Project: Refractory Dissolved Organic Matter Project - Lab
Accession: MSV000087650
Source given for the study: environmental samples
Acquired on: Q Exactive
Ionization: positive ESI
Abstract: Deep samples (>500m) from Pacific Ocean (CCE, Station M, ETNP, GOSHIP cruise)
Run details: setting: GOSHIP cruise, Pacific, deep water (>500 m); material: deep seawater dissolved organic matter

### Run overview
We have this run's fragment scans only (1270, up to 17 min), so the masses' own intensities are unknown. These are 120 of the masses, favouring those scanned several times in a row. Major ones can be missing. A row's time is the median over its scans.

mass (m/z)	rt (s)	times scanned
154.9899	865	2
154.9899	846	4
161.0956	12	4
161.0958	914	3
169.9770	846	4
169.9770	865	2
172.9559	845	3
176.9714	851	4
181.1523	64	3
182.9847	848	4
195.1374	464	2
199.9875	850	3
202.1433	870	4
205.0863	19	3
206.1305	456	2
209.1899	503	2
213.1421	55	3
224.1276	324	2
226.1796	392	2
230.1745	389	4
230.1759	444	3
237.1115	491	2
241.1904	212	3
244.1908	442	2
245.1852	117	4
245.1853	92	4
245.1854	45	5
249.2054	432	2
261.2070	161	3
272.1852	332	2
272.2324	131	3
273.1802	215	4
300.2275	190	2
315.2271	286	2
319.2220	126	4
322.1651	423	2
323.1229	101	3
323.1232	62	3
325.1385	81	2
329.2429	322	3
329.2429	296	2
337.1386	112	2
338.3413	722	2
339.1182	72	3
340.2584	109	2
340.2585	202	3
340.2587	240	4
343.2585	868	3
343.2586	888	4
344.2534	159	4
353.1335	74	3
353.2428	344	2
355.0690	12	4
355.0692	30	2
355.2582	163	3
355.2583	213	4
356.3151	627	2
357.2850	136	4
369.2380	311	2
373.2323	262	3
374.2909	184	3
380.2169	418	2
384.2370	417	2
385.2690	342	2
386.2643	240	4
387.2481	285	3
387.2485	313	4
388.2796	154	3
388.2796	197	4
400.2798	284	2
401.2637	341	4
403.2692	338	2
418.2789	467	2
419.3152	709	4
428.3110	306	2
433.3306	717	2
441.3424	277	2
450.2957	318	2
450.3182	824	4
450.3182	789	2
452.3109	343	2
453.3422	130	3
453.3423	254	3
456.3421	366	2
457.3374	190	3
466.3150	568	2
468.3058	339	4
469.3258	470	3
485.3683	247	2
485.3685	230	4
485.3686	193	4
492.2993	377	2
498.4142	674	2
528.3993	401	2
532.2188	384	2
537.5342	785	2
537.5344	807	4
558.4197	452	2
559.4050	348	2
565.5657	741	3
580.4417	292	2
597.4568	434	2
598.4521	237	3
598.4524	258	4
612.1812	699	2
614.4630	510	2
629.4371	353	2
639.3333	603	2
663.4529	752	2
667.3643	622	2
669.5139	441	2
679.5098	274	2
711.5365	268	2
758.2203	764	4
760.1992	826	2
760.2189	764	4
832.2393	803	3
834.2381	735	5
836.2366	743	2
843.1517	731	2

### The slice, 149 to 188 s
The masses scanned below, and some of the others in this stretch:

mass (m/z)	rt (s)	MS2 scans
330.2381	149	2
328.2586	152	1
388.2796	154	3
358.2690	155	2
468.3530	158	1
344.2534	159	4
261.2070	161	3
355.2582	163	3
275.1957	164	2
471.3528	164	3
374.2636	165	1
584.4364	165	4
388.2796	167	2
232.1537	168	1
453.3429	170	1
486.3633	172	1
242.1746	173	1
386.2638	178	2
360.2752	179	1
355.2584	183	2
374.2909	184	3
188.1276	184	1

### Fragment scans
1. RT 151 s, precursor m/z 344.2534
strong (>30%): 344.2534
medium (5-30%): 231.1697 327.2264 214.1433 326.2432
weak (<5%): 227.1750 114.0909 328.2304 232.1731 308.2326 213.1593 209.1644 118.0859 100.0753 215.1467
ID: C17H34N3O4+; most likely C17H33N3O4 as [M+H]+. No structure assigned.
Fragment ions:
344.2534 C17H34N3O4+ precursor
327.2264 C17H31N2O4+ (NH3 lost)
326.2432 C17H32N3O3+ (H2O lost)
308.2326 C17H30N3O2+ (2 H2O lost)
231.1697 C11H23N2O3+
227.1750 C12H23N2O2+
214.1433 C11H20NO3+
213.1593 C11H21N2O2+
209.1644 C12H21N2O+
118.0859 C5H12NO2+
114.0909 C6H12NO+
100.0753 C5H10NO+
Possible structures for C17H33N3O4 [M+H]+ (probability):
NCCCCCC(=O)NCCCCCC(=O)NCCCCC(=O)O (in silico): 0.15
not listed: 0.85

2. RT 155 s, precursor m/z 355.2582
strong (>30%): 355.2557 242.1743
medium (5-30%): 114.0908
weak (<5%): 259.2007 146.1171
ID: C19H35N2O4+; most likely C19H34N2O4 as [M+H]+. No structure assigned.
Fragment ions:
355.2557 C19H35N2O4+ precursor
259.2007 C13H27N2O3+ (C6H8O lost)
242.1743 C13H24NO3+
146.1171 C7H16NO2+
114.0908 C6H12NO+

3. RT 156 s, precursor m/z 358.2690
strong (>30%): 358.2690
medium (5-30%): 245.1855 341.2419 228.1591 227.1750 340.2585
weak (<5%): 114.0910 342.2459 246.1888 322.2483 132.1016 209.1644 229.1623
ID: Ion formula C18H36N3O4+; adduct and structure open.
Fragment ions:
358.2690 C18H36N3O4+ precursor
341.2419 C18H33N2O4+ (NH3 lost)
340.2585 C18H34N3O3+ (H2O lost)
322.2483 C18H32N3O2+ (2 H2O lost)
245.1855 C12H25N2O3+
228.1591 C12H22NO3+
227.1750 C12H23N2O2+
209.1644 C12H21N2O+
132.1016 C6H14NO2+
114.0910 C6H12NO+

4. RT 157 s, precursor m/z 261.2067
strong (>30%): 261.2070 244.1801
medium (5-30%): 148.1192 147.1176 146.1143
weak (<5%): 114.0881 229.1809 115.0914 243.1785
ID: Candidate ion formulas, none certain: C15H25N4+ 0.58. If right, neutral C15H24N4, [M+H]+. Precursor loses NH3 to 244.1801.

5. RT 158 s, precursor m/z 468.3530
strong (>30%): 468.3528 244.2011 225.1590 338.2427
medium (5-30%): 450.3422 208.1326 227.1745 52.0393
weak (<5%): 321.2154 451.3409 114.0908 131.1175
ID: Ion formula C24H46N5O4+; adduct and structure open.
Fragment ions:
468.3528 C24H46N5O4+ precursor
450.3422 C24H44N5O3+ (H2O lost)
338.2427 C18H32N3O3+
321.2154 C18H29N2O3+
244.2011 C12H26N3O2+
227.1745 C12H23N2O2+
225.1590 C12H21N2O2+
208.1326 C12H18NO2+

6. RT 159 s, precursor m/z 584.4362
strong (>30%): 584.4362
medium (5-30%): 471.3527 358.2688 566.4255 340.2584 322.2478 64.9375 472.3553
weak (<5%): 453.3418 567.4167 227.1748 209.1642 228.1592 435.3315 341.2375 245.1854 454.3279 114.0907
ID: Likely NCCCCCC(=O)NCCCCCC(=O)NCCCCCC(=O)NCCCCCC(=O)NCCCCCC(=O)O (C30H57N5O6, [M+H]+).
Fragment ions:
584.4362 C30H58N5O6+ precursor
566.4255 C30H56N5O5+ (H2O lost)
471.3527 C24H47N4O5+ from *NCCCCCC(=O)NCCCCCC(=O)NCCCCCC(=O)NCCCCCC(=O)O
453.3418 C24H45N4O4+ from *C(=O)CCCCCNC(=O)CCCCCNC(=O)CCCCCNC(=O)CCCCCN
435.3315 C24H43N4O3+
358.2688 C18H36N3O4+ from *NCCCCCC(=O)NCCCCCC(=O)NCCCCCC(=O)O
341.2375 C13H33N4O6+
340.2584 C18H34N3O3+ from *C(=O)CCCCCNC(=O)CCCCCNC(=O)CCCCCN
322.2478 C18H32N3O2+
245.1854 C12H25N2O3+ from *NCCCCCC(=O)NCCCCCC(=O)O
228.1592 C12H22NO3+ from *CCCCCC(=O)NCCCCCC(=O)O
227.1748 C12H23N2O2+ from *C(=O)CCCCCNC(=O)CCCCCN
209.1642 C12H21N2O+
114.0907 C6H12NO+ from *C(=O)CCCCCN
Possible structures for C30H57N5O6 [M+H]+ (probability):
NCCCCCC(=O)NCCCCCC(=O)NCCCCCC(=O)NCCCCCC(=O)NCCCCCC(=O)O: 0.74
not listed: 0.26

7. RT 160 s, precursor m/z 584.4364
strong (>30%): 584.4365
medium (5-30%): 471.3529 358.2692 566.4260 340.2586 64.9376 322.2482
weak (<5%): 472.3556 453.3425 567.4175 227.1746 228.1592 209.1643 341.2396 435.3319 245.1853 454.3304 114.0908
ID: Likely NCCCCCC(=O)NCCCCCC(=O)NCCCCCC(=O)NCCCCCC(=O)NCCCCCC(=O)O (C30H57N5O6, [M+H]+).
Fragment ions:
584.4365 C30H58N5O6+ precursor
566.4260 C30H56N5O5+ (H2O lost)
471.3529 C24H47N4O5+ from *NCCCCCC(=O)NCCCCCC(=O)NCCCCCC(=O)NCCCCCC(=O)O
453.3425 C24H45N4O4+ from *C(=O)CCCCCNC(=O)CCCCCNC(=O)CCCCCNC(=O)CCCCCN
435.3319 C24H43N4O3+
358.2692 C18H36N3O4+ from *NCCCCCC(=O)NCCCCCC(=O)NCCCCCC(=O)O
341.2396 C16H31N5O3+•
340.2586 C18H34N3O3+ from *C(=O)CCCCCNC(=O)CCCCCNC(=O)CCCCCN
322.2482 C18H32N3O2+
245.1853 C12H25N2O3+ from *NCCCCCC(=O)NCCCCCC(=O)O
228.1592 C12H22NO3+ from *CCCCCC(=O)NCCCCCC(=O)O
227.1746 C12H23N2O2+ from *C(=O)CCCCCNC(=O)CCCCCN
209.1643 C12H21N2O+
114.0908 C6H12NO+ from *C(=O)CCCCCN
Possible structures for C30H57N5O6 [M+H]+ (probability):
NCCCCCC(=O)NCCCCCC(=O)NCCCCCC(=O)NCCCCCC(=O)NCCCCCC(=O)O: 0.74
not listed: 0.26

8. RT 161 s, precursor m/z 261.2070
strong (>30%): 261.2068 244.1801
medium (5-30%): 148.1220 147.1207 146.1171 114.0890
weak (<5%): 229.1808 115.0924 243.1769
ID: Candidate ion formulas, none certain: C15H25N4+ 0.25. Precursor loses NH3 to 244.1801.

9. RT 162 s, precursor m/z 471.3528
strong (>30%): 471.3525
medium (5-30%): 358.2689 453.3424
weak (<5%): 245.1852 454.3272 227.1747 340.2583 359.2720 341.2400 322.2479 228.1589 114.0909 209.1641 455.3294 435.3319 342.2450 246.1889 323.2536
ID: [M+H]+ of C24H46N4O5; a weak lead is NCCCCCC(=O)NCCCCCC(=O)NCCCCCC(=O)NCCCCCC(=O)O or something close to it. Likely class: Fatty Acyls.
Fragment ions:
471.3525 C24H47N4O5+ precursor
454.3272 C24H44N3O5+ (NH3 lost)
453.3424 C24H45N4O4+ (H2O lost)
435.3319 C24H43N4O3+ (2 H2O lost)
358.2689 C18H36N3O4+
340.2583 C18H34N3O3+
322.2479 C18H32N3O2+
245.1852 C12H25N2O3+
228.1589 C12H22NO3+
227.1747 C12H23N2O2+
209.1641 C12H21N2O+
114.0909 C6H12NO+
Possible structures for C24H46N4O5 [M+H]+ (probability):
NCCCCCC(=O)NCCCCCC(=O)NCCCCCC(=O)NCCCCCC(=O)O: 0.44
not listed: 0.56

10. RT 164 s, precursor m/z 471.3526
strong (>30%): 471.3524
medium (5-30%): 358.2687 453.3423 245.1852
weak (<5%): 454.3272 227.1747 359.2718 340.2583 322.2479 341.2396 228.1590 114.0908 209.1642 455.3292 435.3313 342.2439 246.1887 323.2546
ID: Ion formula C24H47N4O5+; adduct and structure open.
Fragment ions:
471.3524 C24H47N4O5+ precursor
454.3272 C24H44N3O5+ (NH3 lost)
453.3423 C24H45N4O4+ (H2O lost)
435.3313 C24H43N4O3+ (2 H2O lost)
358.2687 C18H36N3O4+
340.2583 C18H34N3O3+
322.2479 C18H32N3O2+
245.1852 C12H25N2O3+
228.1590 C12H22NO3+
227.1747 C12H23N2O2+
209.1642 C12H21N2O+
114.0908 C6H12NO+

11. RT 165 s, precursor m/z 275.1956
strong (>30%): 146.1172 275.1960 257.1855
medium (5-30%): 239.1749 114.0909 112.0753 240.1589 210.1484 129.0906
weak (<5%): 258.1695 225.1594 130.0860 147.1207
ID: Ion formula C13H27N2O4+; adduct and structure open.
Fragment ions:
275.1960 C13H27N2O4+ precursor
258.1695 C13H24NO4+ (NH3 lost)
257.1855 C13H25N2O3+ (H2O lost)
240.1589 C13H22NO3+ (H2O + NH3 lost)
239.1749 C13H23N2O2+ (2 H2O lost)
225.1594 C12H21N2O2+
210.1484 C12H20NO2+
146.1172 C7H16NO2+
130.0860 C6H12NO2+
129.0906 C7H13O2+
114.0909 C6H12NO+
112.0753 C6H10NO+

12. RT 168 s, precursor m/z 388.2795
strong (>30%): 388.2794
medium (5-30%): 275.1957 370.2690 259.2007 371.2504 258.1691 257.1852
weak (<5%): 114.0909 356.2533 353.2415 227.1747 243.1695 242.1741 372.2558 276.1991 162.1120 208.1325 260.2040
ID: C19H38N3O5+; most likely C19H37N3O5 as [M+H]+. No structure assigned.
Fragment ions:
388.2794 C19H38N3O5+ precursor
370.2690 C19H36N3O4+ (H2O lost)
356.2533 C18H34N3O4+ (CH4O lost)
353.2415 C19H33N2O4+ (H2O + NH3 lost)
275.1957 C13H27N2O4+
259.2007 C13H27N2O3+
258.1691 C13H24NO4+
257.1852 C13H25N2O3+
243.1695 C12H23N2O3+
242.1741 C13H24NO3+
227.1747 C12H23N2O2+
208.1325 C12H18NO2+
162.1120 C7H16NO3+
114.0909 C6H12NO+

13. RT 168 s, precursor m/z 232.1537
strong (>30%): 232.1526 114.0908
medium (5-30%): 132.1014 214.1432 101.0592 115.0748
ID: Ion formula C11H22NO4+; adduct and structure open.
Fragment ions:
232.1526 C11H22NO4+ precursor
214.1432 C11H20NO3+ (H2O lost)
132.1014 C6H14NO2+
115.0748 C6H11O2+
114.0908 C6H12NO+
101.0592 C5H9O2+

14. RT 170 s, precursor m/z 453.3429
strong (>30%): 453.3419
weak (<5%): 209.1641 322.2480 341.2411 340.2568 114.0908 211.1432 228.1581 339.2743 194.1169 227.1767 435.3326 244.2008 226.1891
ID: Tentative composition C24H45N4O4+.
Fragment ions:
453.3419 C24H45N4O4+ precursor
435.3326 C24H43N4O3+ (H2O lost)
341.2411 C18H33N2O4+
340.2568 C18H34N3O3+
339.2743 C18H35N4O2+
322.2480 C18H32N3O2+
244.2008 C12H26N3O2+
228.1581 C12H22NO3+
211.1432 C11H19N2O2+
209.1641 C12H21N2O+
194.1169 C11H16NO2+
114.0908 C6H12NO+

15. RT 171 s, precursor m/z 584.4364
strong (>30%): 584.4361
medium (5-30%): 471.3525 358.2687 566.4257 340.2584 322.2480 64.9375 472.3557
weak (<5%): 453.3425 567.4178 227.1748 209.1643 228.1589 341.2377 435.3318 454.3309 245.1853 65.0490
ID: Likely NCCCCCC(=O)NCCCCCC(=O)NCCCCCC(=O)NCCCCCC(=O)NCCCCCC(=O)O (C30H57N5O6, [M+H]+).
Fragment ions:
584.4361 C30H58N5O6+ precursor
566.4257 C30H56N5O5+ (H2O lost)
471.3525 C24H47N4O5+ from *NCCCCCC(=O)NCCCCCC(=O)NCCCCCC(=O)NCCCCCC(=O)O
453.3425 C24H45N4O4+ from *C(=O)CCCCCNC(=O)CCCCCNC(=O)CCCCCNC(=O)CCCCCN
435.3318 C24H43N4O3+
358.2687 C18H36N3O4+ from *NCCCCCC(=O)NCCCCCC(=O)NCCCCCC(=O)O
341.2377 C13H33N4O6+
340.2584 C18H34N3O3+ from *C(=O)CCCCCNC(=O)CCCCCNC(=O)CCCCCN
322.2480 C18H32N3O2+
245.1853 C12H25N2O3+ from *NCCCCCC(=O)NCCCCCC(=O)O
228.1589 C12H22NO3+ from *CCCCCC(=O)NCCCCCC(=O)O
227.1748 C12H23N2O2+ from *C(=O)CCCCCNC(=O)CCCCCN
209.1643 C12H21N2O+
Possible structures for C30H57N5O6 [M+H]+ (probability):
NCCCCCC(=O)NCCCCCC(=O)NCCCCCC(=O)NCCCCCC(=O)NCCCCCC(=O)O: 0.74
not listed: 0.26

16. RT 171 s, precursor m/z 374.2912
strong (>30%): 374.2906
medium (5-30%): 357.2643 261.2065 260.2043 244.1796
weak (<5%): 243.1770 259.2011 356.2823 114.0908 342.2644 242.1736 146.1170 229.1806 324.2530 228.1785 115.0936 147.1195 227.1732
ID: Tentative composition C19H38N3O4+. The selected precursor is its M+2 isotope peak.

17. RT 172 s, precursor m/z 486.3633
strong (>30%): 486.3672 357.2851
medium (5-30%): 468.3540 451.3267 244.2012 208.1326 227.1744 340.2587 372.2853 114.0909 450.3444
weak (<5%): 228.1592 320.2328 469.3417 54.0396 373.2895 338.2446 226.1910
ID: Precursor loses H2O + NH3 to 451.3267. Fragments with one fitting formula: 114.0909 C6H12NO+.

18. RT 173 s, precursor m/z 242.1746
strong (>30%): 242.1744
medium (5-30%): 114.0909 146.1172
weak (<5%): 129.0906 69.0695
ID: C13H24NO3+; most likely C13H23NO3 as [M+H]+. No structure assigned.
Fragment ions:
242.1744 C13H24NO3+ precursor
146.1172 C7H16NO2+ (C6H8O lost)
129.0906 C7H13O2+
114.0909 C6H12NO+
69.0695 C5H9+

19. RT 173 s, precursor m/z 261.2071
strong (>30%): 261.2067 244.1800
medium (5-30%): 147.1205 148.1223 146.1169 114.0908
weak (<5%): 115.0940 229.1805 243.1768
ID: Candidate ion formulas, none certain: C15H25N4+ 0.23. Precursor loses NH3 to 244.1800.

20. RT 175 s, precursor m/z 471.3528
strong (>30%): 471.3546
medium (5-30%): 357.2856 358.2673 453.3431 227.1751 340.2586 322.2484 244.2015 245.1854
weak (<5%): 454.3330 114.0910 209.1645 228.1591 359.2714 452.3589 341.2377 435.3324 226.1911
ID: Tentatively NCCCCCC(=O)NCCCCCC(=O)NCCCCCC(=O)NCCCCCC(=O)O (C24H46N4O5, [M+H]+).
Fragment ions:
471.3546 C24H47N4O5+ precursor
453.3431 C24H45N4O4+ (H2O lost)
435.3324 C24H43N4O3+ (2 H2O lost)
358.2673 C18H36N3O4+
357.2856 C18H37N4O3+
340.2586 C18H34N3O3+
322.2484 C18H32N3O2+
245.1854 C12H25N2O3+
244.2015 C12H26N3O2+
228.1591 C12H22NO3+
227.1751 C12H23N2O2+
226.1911 C12H24N3O+
209.1645 C12H21N2O+
114.0910 C6H12NO+
Possible structures for C24H46N4O5 [M+H]+ (probability):
NCCCCCC(=O)NCCCCCC(=O)NCCCCCC(=O)NCCCCCC(=O)O: 0.64
not listed: 0.36

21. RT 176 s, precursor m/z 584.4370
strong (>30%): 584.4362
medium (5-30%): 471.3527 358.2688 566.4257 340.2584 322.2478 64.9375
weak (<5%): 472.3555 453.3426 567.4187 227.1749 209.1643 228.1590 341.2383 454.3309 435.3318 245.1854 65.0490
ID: Likely NCCCCCC(=O)NCCCCCC(=O)NCCCCCC(=O)NCCCCCC(=O)NCCCCCC(=O)O (C30H57N5O6, [M+H]+).
Fragment ions:
584.4362 C30H58N5O6+ precursor
566.4257 C30H56N5O5+ (H2O lost)
471.3527 C24H47N4O5+ from *NCCCCCC(=O)NCCCCCC(=O)NCCCCCC(=O)NCCCCCC(=O)O
453.3426 C24H45N4O4+ from *C(=O)CCCCCNC(=O)CCCCCNC(=O)CCCCCNC(=O)CCCCCN
435.3318 C24H43N4O3+
358.2688 C18H36N3O4+ from *NCCCCCC(=O)NCCCCCC(=O)NCCCCCC(=O)O
341.2383 C13H33N4O6+
340.2584 C18H34N3O3+ from *C(=O)CCCCCNC(=O)CCCCCNC(=O)CCCCCN
322.2478 C18H32N3O2+
245.1854 C12H25N2O3+ from *NCCCCCC(=O)NCCCCCC(=O)O
228.1590 C12H22NO3+ from *CCCCCC(=O)NCCCCCC(=O)O
227.1749 C12H23N2O2+ from *C(=O)CCCCCNC(=O)CCCCCN
209.1643 C12H21N2O+
Possible structures for C30H57N5O6 [M+H]+ (probability):
NCCCCCC(=O)NCCCCCC(=O)NCCCCCC(=O)NCCCCCC(=O)NCCCCCC(=O)O: 0.74
not listed: 0.26

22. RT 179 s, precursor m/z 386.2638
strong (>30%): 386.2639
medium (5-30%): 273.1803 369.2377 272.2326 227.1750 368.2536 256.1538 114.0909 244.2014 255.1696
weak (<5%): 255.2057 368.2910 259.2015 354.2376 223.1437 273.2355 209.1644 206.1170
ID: C19H36N3O5+; most likely C19H35N3O5 as [M+H]+. No structure assigned. Likely class: Carboxylic acids and derivatives.
Fragment ions:
386.2639 C19H36N3O5+ precursor
369.2377 C19H33N2O5+ (NH3 lost)
368.2536 C19H34N3O4+ (H2O lost)
354.2376 C18H32N3O4+ (CH4O lost)
273.1803 C13H25N2O4+
272.2326 C14H30N3O2+
259.2015 C13H27N2O3+
256.1538 C13H22NO4+
255.2057 C14H27N2O2+
255.1696 C13H23N2O3+
244.2014 C12H26N3O2+
227.1750 C12H23N2O2+
223.1437 C12H19N2O2+
209.1644 C12H21N2O+
206.1170 C12H16NO2+
114.0909 C6H12NO+

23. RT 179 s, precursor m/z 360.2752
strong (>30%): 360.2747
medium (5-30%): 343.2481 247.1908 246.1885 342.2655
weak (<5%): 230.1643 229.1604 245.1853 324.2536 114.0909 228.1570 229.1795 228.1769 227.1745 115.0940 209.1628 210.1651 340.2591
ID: Precursor loses NH3 to 343.2481, 2 H2O to 324.2536. Fragments with one fitting formula: 114.0909 C6H12NO+.

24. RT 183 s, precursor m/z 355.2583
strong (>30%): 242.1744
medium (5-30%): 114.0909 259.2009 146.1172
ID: Ion formula C19H35N2O4+; adduct and structure open.
Fragment ions:
259.2009 C13H27N2O3+ (C6H8O lost)
242.1744 C13H24NO3+
146.1172 C7H16NO2+
114.0909 C6H12NO+

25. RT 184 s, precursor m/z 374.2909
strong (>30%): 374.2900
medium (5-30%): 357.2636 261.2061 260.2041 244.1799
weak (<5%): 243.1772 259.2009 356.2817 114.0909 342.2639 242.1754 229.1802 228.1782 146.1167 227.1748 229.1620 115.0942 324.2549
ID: Precursor loses NH3 to 357.2636. Fragments with one fitting formula: 146.1167 C7H16NO2+, 114.0909 C6H12NO+.

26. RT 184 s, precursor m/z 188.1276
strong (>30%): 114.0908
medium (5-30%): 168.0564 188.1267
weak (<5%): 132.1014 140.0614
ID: C9H18NO3+; most likely C9H17NO3 as [M+H]+. No structure assigned.
Fragment ions:
188.1267 C9H18NO3+ precursor
132.1014 C6H14NO2+ (C3H4O lost)
114.0908 C6H12NO+ (C3H6O2 lost)

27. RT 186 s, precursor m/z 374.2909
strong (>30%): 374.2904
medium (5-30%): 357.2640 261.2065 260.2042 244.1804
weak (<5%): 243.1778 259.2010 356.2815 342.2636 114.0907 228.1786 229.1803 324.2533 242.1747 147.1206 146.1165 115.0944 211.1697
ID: Precursor loses NH3 to 357.2640, CH4O to 342.2636. Fragments with one fitting formula: 114.0907 C6H12NO+.

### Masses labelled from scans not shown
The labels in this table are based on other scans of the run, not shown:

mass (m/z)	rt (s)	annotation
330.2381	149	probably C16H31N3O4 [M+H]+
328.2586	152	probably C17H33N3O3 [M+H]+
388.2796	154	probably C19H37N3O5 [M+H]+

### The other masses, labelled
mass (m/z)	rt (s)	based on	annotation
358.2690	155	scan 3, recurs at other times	C18H36N3O4+ (perhaps background, or a peak's tail)
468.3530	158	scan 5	C24H46N5O4+
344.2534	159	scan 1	probably C17H33N3O4 [M+H]+
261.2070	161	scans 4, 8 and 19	unassigned
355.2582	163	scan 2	probably C19H34N2O4 [M+H]+
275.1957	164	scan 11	C13H27N2O4+
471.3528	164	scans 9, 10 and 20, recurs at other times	tentatively NCCCCCC(=O)NCCCCCC(=O)NCCCCCC(=O)NCCCCCC(=O)O or an isomer, C24H46N4O5 [M+H]+, usually a lab contaminant (perhaps background, or a peak's tail)
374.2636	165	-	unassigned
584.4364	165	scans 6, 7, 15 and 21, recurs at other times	likely NCCCCCC(=O)NCCCCCC(=O)NCCCCCC(=O)NCCCCCC(=O)NCCCCCC(=O)O, C30H57N5O6 [M+H]+, usually a lab contaminant (perhaps background, or a peak's tail)
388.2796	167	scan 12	probably C19H37N3O5 [M+H]+
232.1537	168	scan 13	C11H22NO4+
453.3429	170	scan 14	tentatively C24H45N4O4+
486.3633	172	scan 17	unassigned
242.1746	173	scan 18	probably C13H23NO3 [M+H]+
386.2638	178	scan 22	probably C19H35N3O5 [M+H]+
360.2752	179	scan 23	unassigned
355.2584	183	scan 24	C19H35N2O4+
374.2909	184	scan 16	perhaps an isotope peak of C19H38N3O4+
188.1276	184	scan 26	probably C9H17NO3 [M+H]+